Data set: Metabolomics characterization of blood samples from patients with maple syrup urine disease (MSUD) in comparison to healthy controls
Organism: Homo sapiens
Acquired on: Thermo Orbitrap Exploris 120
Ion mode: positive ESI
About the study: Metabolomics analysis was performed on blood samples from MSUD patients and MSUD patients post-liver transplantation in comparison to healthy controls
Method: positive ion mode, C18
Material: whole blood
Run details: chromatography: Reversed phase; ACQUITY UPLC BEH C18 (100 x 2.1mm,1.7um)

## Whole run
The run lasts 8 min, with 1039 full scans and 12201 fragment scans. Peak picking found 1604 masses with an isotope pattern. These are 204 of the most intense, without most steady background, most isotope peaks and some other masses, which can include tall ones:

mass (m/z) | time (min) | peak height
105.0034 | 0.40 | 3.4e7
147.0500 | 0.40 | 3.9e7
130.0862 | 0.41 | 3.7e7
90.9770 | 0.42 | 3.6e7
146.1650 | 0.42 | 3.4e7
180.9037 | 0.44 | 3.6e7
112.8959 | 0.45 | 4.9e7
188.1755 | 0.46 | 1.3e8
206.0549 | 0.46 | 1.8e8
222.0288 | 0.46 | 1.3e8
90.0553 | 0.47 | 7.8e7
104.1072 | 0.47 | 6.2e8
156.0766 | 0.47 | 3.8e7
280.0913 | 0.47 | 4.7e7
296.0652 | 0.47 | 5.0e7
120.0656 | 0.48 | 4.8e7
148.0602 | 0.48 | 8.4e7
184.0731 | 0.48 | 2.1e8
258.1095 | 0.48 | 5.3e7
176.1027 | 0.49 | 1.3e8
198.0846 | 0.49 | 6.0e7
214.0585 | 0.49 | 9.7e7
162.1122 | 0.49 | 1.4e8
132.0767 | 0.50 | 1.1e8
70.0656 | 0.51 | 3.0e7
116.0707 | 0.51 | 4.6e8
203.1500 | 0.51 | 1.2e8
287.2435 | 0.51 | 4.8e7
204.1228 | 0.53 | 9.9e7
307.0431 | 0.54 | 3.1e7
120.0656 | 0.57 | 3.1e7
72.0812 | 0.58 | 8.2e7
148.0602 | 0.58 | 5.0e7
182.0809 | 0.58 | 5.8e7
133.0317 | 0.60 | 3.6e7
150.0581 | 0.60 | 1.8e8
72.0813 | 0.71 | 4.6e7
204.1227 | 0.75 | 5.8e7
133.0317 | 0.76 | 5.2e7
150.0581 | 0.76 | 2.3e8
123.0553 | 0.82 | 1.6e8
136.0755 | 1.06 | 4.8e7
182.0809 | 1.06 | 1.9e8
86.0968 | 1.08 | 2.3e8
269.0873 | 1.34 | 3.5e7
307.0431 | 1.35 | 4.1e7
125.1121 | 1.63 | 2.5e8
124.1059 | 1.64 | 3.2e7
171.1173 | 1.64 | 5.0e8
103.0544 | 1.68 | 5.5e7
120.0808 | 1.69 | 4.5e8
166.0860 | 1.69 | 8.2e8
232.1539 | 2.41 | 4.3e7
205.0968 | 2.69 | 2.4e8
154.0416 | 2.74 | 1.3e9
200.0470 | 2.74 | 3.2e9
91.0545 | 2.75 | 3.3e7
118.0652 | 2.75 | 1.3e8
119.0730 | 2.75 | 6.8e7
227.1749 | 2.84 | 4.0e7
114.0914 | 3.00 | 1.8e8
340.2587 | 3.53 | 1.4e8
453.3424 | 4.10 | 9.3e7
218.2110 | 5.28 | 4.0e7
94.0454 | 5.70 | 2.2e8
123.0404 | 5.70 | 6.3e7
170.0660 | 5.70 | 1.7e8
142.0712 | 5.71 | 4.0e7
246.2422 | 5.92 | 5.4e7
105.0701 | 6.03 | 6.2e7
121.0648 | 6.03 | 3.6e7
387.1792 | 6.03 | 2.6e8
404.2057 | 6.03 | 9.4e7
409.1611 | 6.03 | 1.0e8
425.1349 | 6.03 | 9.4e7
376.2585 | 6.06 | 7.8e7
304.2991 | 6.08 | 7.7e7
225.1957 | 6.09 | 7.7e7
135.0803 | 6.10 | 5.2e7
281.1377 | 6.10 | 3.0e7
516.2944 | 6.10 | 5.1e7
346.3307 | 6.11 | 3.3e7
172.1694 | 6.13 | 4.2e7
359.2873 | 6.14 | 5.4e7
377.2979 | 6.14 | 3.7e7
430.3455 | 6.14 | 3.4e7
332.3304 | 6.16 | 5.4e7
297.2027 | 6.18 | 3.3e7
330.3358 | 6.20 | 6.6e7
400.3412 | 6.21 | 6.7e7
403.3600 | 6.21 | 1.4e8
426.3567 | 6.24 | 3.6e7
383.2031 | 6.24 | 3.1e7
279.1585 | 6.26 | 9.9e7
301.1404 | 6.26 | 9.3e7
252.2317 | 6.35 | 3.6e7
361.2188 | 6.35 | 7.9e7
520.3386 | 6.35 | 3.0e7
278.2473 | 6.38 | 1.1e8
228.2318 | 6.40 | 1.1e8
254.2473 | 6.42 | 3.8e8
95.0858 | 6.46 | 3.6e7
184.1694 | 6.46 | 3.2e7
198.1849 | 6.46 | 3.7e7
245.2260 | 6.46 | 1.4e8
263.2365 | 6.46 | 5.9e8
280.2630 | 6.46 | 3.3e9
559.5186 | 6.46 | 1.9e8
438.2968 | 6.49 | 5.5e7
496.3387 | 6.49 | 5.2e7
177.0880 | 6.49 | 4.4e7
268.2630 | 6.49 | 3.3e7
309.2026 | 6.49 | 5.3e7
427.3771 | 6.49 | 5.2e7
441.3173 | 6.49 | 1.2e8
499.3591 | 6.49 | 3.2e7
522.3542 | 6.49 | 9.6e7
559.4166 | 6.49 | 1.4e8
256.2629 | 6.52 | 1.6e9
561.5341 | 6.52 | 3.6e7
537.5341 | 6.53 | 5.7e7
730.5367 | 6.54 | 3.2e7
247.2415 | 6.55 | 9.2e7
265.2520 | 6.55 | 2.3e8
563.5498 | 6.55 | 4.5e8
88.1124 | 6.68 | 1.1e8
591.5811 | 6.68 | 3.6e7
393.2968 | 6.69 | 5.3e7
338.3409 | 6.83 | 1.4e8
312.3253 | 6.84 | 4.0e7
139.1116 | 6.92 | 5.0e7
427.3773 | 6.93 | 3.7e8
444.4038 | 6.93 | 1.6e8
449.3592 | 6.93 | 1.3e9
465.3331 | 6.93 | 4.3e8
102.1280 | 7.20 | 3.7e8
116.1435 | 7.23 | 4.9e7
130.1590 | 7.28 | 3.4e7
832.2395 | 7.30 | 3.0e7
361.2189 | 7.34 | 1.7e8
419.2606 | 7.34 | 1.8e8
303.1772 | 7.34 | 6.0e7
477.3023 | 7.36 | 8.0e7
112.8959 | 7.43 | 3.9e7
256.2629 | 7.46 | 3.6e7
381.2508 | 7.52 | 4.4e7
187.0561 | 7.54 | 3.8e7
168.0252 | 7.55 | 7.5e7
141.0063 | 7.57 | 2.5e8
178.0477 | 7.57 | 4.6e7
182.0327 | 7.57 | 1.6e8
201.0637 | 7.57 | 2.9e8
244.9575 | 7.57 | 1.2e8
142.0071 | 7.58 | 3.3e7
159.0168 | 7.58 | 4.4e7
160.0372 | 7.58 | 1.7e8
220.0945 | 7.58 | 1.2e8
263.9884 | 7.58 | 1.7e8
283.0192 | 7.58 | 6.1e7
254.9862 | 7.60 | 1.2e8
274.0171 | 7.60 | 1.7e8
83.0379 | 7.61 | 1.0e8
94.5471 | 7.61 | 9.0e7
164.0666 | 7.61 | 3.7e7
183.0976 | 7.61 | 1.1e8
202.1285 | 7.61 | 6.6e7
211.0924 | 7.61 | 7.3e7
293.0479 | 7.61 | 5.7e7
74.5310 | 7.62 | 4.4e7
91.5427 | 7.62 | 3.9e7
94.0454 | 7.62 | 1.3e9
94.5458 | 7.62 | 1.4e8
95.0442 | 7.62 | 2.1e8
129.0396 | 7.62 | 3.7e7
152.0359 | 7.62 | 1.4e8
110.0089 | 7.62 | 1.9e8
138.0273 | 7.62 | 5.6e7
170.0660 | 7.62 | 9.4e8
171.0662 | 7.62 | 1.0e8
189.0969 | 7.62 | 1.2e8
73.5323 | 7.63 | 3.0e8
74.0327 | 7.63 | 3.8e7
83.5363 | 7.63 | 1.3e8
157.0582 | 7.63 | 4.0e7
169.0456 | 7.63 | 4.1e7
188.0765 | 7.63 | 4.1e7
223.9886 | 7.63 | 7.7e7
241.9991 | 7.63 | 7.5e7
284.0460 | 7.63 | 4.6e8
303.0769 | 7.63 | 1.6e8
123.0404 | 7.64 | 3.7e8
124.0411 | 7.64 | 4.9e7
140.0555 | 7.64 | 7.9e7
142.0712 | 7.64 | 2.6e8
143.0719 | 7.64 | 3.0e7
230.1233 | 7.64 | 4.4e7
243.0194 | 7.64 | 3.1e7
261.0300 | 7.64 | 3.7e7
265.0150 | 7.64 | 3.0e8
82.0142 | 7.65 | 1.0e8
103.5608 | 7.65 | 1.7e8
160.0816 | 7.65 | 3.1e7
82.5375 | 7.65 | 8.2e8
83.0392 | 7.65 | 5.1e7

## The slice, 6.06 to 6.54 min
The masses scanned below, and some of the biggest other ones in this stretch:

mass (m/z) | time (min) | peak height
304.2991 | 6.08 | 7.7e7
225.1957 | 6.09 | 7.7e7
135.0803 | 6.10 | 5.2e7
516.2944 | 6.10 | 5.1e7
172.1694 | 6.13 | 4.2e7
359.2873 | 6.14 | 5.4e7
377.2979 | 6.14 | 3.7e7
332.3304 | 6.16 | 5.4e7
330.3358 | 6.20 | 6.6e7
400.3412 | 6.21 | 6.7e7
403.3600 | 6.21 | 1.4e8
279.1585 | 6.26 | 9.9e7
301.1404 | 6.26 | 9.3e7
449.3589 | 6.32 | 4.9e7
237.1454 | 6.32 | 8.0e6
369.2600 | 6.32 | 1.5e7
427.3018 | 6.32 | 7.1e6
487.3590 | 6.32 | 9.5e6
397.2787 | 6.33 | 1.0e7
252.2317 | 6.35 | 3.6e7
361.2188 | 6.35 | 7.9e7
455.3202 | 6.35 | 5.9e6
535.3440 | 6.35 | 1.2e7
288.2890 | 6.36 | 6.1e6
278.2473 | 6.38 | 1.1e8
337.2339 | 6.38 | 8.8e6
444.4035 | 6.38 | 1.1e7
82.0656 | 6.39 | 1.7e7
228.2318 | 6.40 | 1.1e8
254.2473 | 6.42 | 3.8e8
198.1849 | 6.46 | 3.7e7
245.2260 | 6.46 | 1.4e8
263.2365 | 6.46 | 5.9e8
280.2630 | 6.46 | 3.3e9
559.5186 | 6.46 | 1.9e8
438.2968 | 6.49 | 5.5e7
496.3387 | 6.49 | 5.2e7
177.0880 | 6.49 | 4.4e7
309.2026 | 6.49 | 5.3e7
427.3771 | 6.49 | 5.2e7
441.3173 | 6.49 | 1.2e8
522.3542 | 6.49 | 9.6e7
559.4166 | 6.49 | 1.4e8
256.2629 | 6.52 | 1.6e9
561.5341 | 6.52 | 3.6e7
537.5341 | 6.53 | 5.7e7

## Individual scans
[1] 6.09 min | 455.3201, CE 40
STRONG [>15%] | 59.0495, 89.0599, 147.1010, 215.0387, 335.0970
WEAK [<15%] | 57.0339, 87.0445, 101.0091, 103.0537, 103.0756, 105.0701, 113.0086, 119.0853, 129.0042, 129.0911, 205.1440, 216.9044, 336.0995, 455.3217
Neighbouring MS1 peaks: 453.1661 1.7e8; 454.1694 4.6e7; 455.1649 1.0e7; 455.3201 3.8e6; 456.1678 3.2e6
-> C22H47O9+; most likely C22H46O9 as [M+H]+. No structure assigned. Confidence 0.94. Class: Organooxygen compounds.
Assigned peaks:
- m/z 57.0339 C3H5O+
- m/z 59.0495 C3H7O+
- m/z 87.0445 C4H7O2+
- m/z 89.0599 C4H9O2+
- m/z 103.0537 C8H7+
- m/z 103.0756 C5H11O2+
- m/z 105.0701 C8H9+
- m/z 119.0853 C9H11+
- m/z 129.0911 C7H13O2+
- m/z 147.1010 C7H15O3+
- m/z 205.1440 C10H21O4+
- m/z 455.3217 precursor

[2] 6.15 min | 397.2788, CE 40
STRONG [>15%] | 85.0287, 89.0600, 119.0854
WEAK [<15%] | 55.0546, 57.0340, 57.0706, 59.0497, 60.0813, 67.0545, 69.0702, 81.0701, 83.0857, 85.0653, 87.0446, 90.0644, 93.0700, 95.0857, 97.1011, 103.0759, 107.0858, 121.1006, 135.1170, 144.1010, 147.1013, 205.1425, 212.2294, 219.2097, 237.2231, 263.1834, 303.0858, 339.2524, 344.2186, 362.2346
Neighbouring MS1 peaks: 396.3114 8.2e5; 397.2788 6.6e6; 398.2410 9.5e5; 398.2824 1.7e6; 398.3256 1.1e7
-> Ion formula probably C19H41O8+. Confidence 0.76.
Ranked candidates for C19H40O8 [M+H]+:
- CC(CO)OCC(C)OCC(C)OCC(C)OCC(C)OCCOCCO (in silico), p=0.07
- COCC(O)COC(C)COC(C)COC(C)COC(C)COC(C)CO, p=0.05
- none of these, p=0.88
Assigned peaks:
- m/z 57.0340 C3H5O+
- m/z 59.0497 C3H7O+
- m/z 85.0287 C4H5O2+
- m/z 89.0600 C4H9O2+
- m/z 119.0854 C9H11+
- m/z 147.1013 C7H15O3+

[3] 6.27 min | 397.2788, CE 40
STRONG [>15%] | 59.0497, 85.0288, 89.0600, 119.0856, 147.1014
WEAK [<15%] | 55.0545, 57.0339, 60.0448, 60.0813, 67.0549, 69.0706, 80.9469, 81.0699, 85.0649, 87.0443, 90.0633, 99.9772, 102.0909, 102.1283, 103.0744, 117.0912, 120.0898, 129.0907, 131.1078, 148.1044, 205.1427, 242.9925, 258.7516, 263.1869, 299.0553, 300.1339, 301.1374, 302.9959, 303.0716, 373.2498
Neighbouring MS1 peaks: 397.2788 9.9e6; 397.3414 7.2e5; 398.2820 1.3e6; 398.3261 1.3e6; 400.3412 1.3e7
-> C19H41O8+; most likely C19H40O8 as [M+H]+. No structure assigned. Confidence 0.94.
Ranked candidates for C19H40O8 [M+H]+:
- CC(CO)OCC(C)OCC(C)OCC(C)OCC(C)OCCOCCO (in silico), p=0.07
- COCC(O)COC(C)COC(C)COC(C)COC(C)COC(C)CO, p=0.06
- none of these, p=0.87
Assigned peaks:
- m/z 57.0339 C3H5O+
- m/z 59.0497 C3H7O+
- m/z 85.0288 C4H5O2+
- m/z 87.0443 C4H7O2+
- m/z 89.0600 C4H9O2+
- m/z 119.0856 C9H11+
- m/z 147.1014 C7H15O3+
- m/z 205.1427 C10H21O4+

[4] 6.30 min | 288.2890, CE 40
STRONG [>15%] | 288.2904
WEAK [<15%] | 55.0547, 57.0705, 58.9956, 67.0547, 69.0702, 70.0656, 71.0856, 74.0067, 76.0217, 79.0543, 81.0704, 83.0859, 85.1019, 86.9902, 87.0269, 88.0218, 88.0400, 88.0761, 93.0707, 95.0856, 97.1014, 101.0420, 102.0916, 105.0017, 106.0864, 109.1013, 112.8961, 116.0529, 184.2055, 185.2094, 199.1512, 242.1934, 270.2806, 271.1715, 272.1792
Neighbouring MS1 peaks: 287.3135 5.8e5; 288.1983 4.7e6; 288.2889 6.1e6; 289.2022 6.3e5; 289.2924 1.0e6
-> Ion formula C17H38NO2+; adduct and structure open. Confidence 1.00. Class: Fatty Acyls.
Assigned peaks:
- m/z 55.0547 C4H7+
- m/z 57.0705 C4H9+
- m/z 67.0547 C5H7+
- m/z 69.0702 C5H9+
- m/z 71.0856 C5H11+
- m/z 79.0543 C6H7+
- m/z 81.0704 C6H9+
- m/z 83.0859 C6H11+
- m/z 85.1019 C6H13+
- m/z 93.0707 C7H9+
- m/z 95.0856 C7H11+
- m/z 97.1014 C7H13+
- m/z 109.1013 C8H13+
- m/z 184.2055 C12H26N+
- m/z 288.2904 precursor

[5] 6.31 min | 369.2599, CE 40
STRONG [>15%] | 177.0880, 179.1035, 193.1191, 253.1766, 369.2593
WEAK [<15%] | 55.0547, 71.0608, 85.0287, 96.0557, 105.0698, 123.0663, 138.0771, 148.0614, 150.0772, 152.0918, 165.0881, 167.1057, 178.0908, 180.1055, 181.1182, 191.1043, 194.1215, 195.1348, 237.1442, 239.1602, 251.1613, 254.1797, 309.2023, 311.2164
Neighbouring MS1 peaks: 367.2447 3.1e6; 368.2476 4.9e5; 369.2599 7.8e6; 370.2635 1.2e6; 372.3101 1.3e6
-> By mass alone: 96.0557 C4H6N3+, 85.0287 C4H5O2+. Ranked ion formulas (unconfirmed): C17H33N6O3+ 0.34. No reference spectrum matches.

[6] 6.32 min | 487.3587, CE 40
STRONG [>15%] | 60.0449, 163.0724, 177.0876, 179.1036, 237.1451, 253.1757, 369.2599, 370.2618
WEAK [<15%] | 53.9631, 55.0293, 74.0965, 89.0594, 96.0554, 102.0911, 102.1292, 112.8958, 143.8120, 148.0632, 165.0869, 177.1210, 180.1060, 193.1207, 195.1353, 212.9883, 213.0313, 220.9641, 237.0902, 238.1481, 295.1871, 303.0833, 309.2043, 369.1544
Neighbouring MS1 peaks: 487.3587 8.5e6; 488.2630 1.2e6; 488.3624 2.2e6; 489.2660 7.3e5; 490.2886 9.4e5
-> By mass alone: 102.0911 C5H12NO+, 96.0554 C4H6N3+, 60.0449 C2H6NO+. No formula scored well. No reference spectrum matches.

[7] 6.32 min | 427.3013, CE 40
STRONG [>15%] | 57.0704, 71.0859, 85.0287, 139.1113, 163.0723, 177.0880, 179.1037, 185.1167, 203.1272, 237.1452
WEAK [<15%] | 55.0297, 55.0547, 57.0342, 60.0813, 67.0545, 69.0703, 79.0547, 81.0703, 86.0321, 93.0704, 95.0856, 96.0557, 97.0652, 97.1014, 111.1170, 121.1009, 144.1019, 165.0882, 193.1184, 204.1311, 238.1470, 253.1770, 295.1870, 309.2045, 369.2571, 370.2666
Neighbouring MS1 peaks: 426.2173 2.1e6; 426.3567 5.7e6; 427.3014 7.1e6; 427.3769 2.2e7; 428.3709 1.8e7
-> By mass alone: 121.1009 C9H13+, 97.1014 C7H13+, 93.0704 C7H9+, 85.0287 C4H5O2+, 81.0703 C6H9+, 71.0859 C5H11+, 69.0703 C5H9+, 60.0813 C3H10N+, 57.0704 C4H9+. Possible markers: 85.0287 (the acylcarnitine marker). No formula scored well. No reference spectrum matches. The spectrum may be mixed.

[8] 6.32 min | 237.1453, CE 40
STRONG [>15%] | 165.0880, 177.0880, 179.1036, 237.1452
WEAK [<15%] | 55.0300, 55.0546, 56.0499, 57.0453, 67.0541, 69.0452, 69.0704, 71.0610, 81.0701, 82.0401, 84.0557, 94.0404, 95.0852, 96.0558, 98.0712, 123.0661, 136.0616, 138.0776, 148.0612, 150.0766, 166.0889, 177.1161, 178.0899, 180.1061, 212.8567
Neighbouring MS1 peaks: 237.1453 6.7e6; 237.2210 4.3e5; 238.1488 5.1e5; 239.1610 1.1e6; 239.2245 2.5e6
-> Ranked ion formulas (unconfirmed): C10H17N6O+ 0.51. Assuming C10H17N6O+: assigned product ions: 179.1036 C7H11N6+, 177.0880 C7H9N6+, 165.0880 C6H9N6+, 123.0661 C5H7N4+, 96.0558 C4H6N3+, 69.0452 C3H5N2+. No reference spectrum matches.

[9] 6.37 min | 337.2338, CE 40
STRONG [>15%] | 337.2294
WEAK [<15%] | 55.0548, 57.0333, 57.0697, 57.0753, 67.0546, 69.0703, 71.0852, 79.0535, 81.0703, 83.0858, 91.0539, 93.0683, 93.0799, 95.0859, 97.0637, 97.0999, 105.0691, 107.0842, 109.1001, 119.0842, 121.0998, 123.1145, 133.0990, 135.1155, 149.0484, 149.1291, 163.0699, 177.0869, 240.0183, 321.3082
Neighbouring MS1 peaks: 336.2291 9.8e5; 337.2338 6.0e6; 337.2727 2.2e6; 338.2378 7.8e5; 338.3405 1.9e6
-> By mass alone: 149.1291 C6H17N2O2+, 95.0859 C7H11+, 91.0539 C7H7+, 83.0858 C6H11+, 81.0703 C6H9+, 71.0852 C5H11+, 69.0703 C5H9+, 67.0546 C5H7+, 57.0697 C4H9+, 57.0333 C3H5O+, 55.0548 C4H7+. Possible markers: 91.0539 (benzyl or tropylium). No formula scored well. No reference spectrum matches.

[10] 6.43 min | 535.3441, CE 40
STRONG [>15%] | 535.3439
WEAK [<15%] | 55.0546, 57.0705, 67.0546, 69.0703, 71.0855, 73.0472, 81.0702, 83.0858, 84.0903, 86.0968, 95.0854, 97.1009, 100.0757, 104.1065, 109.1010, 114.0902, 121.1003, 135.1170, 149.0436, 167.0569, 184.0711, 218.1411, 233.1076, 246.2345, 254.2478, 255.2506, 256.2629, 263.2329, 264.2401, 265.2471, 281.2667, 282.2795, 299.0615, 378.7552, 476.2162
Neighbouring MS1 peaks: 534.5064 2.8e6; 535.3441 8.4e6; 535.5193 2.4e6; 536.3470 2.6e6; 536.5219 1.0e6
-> By mass alone: 167.0569 C6H7N4O2+, 135.1170 C10H15+, 109.1010 C8H13+, 104.1065 C5H14NO+, 100.0757 C5H10NO+, 97.1009 C7H13+, 95.0854 C7H11+, 86.0968 C5H12N+, 83.0858 C6H11+, 81.0702 C6H9+, 71.0855 C5H11+, 69.0703 C5H9+, 67.0546 C5H7+, 55.0546 C4H7+. Possible markers: 104.1065 (choline). No formula scored well. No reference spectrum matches.

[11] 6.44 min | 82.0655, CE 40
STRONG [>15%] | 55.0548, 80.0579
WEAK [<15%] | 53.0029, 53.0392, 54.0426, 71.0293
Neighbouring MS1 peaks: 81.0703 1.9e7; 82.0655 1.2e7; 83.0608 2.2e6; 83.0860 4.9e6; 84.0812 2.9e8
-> Ion formula probably C5H8N+. Confidence 0.64.
Assigned peaks:
- m/z 53.0392 C4H5+ loss of CH3N
- m/z 55.0548 C4H7+ loss of HCN

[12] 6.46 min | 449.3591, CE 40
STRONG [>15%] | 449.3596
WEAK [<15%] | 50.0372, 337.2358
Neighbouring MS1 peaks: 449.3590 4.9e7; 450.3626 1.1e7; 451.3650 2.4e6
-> C26H50NaO4+; most likely C26H50O4 as [M+Na]+. No structure assigned. Confidence 0.78.
Ranked candidates for C26H50O4 [M+Na]+:
- bis (2ethylhexyl) sebacate, CCCCC(CC)COC(=O)CCCCCCCCC(=O)OCC(CC)CCCC, p=0.16
- Dioctyl sebacate, CCCCCCCCOC(=O)CCCCCCCCC(=O)OCCCCCCCC, p=0.12
- bis(6-methylheptyl) decanedioate, CC(C)CCCCCOC(=O)CCCCCCCCC(=O)OCCCCCC(C)C, p=0.07
- none of these, p=0.65
Assigned peaks:
- m/z 337.2358 C18H34NaO4+
- m/z 449.3596 precursor

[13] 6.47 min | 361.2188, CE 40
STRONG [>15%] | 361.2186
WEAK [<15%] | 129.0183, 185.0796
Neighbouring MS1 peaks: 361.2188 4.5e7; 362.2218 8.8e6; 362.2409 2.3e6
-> C16H34NaO7+; most likely C16H34O7 as [M+Na]+. No structure assigned. Confidence 0.81. Class: Organooxygen compounds. Another ion of the same compound would help confirm this.
Assigned peaks:
- m/z 129.0183 C5H5O4+
- m/z 361.2186 precursor

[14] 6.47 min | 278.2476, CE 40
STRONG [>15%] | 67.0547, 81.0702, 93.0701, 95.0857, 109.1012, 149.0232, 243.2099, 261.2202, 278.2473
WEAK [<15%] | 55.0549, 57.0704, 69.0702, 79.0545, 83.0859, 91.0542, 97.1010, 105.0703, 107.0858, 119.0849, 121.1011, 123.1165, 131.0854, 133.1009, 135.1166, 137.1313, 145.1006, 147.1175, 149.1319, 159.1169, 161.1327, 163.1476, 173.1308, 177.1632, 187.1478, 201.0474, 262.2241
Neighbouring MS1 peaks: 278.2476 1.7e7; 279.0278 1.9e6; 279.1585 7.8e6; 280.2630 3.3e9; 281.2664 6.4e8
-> Ion formula probably C18H32NO+. Confidence 0.88.
Assigned peaks:
- m/z 55.0549 C4H7+
- m/z 57.0704 C4H9+
- m/z 67.0547 C5H7+
- m/z 69.0702 C5H9+
- m/z 79.0545 C6H7+
- m/z 81.0702 C6H9+
- m/z 83.0859 C6H11+
- m/z 91.0542 C7H7+
- m/z 93.0701 C7H9+
- m/z 95.0857 C7H11+
- m/z 97.1010 C7H13+
- m/z 105.0703 C8H9+
- m/z 107.0858 C8H11+
- m/z 109.1012 C8H13+
- m/z 119.0849 C9H11+
- m/z 121.1011 C9H13+
- m/z 123.1165 C9H15+
- m/z 131.0854 C10H11+
- m/z 133.1009 C10H13+
- m/z 135.1166 C10H15+
- m/z 145.1006 C11H13+
- m/z 147.1175 C11H15+
- m/z 149.1319 C11H17+
- m/z 161.1327 C12H17+
- m/z 163.1476 C12H19+
- m/z 177.1632 C13H21+
- m/z 243.2099 C18H27+ loss of H2O + NH3
- m/z 278.2473 precursor

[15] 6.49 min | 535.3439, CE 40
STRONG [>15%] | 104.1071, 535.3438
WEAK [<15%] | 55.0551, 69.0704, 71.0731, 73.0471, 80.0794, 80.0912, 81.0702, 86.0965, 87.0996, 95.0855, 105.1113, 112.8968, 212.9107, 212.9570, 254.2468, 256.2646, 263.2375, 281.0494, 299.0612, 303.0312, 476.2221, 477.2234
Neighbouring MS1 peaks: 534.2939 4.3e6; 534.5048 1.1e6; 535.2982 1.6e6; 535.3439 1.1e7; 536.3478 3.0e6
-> By mass alone: 104.1071 C5H14NO+, 95.0855 C7H11+, 86.0965 C5H12N+, 81.0702 C6H9+, 69.0704 C5H9+. Possible markers: 104.1071 (choline), 86.0965 (leucine or isoleucine immonium). No formula scored well. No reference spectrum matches.

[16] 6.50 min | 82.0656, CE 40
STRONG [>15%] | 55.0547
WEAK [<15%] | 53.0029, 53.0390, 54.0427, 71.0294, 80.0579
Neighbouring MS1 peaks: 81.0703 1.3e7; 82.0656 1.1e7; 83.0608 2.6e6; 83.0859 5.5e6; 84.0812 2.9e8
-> Ion formula probably C5H8N+. Confidence 0.64.
Assigned peaks:
- m/z 53.0390 C4H5+ loss of CH3N
- m/z 55.0547 C4H7+ loss of HCN

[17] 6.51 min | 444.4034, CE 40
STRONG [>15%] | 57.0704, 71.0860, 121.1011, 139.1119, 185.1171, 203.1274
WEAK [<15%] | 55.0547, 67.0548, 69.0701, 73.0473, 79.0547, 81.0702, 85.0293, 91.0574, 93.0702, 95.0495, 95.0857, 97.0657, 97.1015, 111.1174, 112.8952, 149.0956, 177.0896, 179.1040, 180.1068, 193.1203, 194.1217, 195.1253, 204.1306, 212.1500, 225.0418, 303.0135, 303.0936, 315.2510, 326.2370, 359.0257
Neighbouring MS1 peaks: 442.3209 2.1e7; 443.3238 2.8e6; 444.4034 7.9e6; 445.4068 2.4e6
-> C26H54NO4+; most likely C26H50O4 as [M+NH4]+. No structure assigned. Confidence 0.89. Class: Fatty Acyls.
Ranked candidates for C26H50O4 [M+NH4]+:
- bis (2ethylhexyl) sebacate, CCCCC(CC)COC(=O)CCCCCCCCC(=O)OCC(CC)CCCC, p=0.22
- Dioctyl sebacate, CCCCCCCCOC(=O)CCCCCCCCC(=O)OCCCCCCCC, p=0.08
- none of these, p=0.70
Assigned peaks:
- m/z 55.0547 C4H7+
- m/z 57.0704 C4H9+
- m/z 69.0701 C5H9+
- m/z 71.0860 C5H11+
- m/z 81.0702 C6H9+
- m/z 93.0702 C7H9+
- m/z 95.0857 C7H11+
- m/z 97.0657 C6H9O+
- m/z 97.1015 C7H13+
- m/z 121.1011 C9H13+
- m/z 139.1119 C9H15O+
- m/z 185.1171 C10H17O3+
- m/z 203.1274 C10H19O4+

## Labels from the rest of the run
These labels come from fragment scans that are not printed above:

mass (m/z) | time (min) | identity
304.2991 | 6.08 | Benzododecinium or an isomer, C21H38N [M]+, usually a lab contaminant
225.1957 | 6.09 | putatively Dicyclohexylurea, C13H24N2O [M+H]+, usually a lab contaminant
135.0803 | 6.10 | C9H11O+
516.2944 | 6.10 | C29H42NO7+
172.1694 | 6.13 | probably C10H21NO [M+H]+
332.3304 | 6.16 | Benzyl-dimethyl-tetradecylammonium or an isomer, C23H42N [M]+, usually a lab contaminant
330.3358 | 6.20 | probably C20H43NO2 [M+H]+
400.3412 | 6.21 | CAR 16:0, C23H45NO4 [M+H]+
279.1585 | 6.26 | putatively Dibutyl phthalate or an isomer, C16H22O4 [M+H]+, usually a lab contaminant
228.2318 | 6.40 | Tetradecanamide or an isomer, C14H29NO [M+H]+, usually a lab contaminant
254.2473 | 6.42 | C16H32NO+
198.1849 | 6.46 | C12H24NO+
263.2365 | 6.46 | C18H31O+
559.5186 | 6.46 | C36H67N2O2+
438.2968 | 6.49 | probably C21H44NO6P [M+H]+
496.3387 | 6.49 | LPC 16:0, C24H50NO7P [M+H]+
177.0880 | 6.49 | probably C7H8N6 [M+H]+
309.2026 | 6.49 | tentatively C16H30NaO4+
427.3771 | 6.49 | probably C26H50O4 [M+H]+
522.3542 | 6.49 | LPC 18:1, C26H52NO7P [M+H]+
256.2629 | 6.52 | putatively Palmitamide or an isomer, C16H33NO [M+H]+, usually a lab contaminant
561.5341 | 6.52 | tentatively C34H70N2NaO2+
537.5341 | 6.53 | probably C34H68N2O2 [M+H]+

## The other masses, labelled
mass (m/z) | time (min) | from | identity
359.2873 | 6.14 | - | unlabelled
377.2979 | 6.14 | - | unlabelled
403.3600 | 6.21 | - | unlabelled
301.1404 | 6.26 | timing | probably [M+Na]+ of the molecule that gives 279.1585 (putatively Dibutyl phthalate or an isomer), usually a lab contaminant
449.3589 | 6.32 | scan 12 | probably C26H50O4 [M+Na]+
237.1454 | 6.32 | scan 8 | unlabelled
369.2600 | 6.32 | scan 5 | unlabelled
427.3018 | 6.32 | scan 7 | unlabelled
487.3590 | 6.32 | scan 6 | unlabelled
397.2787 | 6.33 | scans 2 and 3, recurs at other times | probably C19H40O8 [M+H]+ (perhaps background, or a peak's tail)
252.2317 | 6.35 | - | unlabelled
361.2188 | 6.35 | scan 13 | probably C16H34O7 [M+Na]+
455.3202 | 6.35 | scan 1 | probably C22H46O9 [M+H]+
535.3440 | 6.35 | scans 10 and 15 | unlabelled
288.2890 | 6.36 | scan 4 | C17H38NO2+
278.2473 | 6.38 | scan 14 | tentatively C18H32NO+
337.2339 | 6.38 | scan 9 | unlabelled
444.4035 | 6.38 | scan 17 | probably C26H50O4 [M+NH4]+
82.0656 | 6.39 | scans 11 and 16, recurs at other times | tentatively C5H8N+ (perhaps background, or a peak's tail)
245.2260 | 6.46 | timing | probably [M+H-H2O]+ of the molecule that gives 263.2365 (C18H30O)
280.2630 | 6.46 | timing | probably [M+NH4]+ of the molecule that gives 263.2365 (C18H30O)
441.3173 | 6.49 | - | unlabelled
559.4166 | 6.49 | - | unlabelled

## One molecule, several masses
- At 6.26 min, 2 masses probably come from one molecule, putatively Dibutyl phthalate or an isomer (C16H22O4), usually a lab contaminant: 279.1585 [M+H]+ and 301.1404 [M+Na]+.
- At 6.46 min, 3 masses probably come from one molecule, C18H30O: 263.2365 [M+H]+, 280.2630 [M+NH4]+ and 245.2260 [M+H-H2O]+.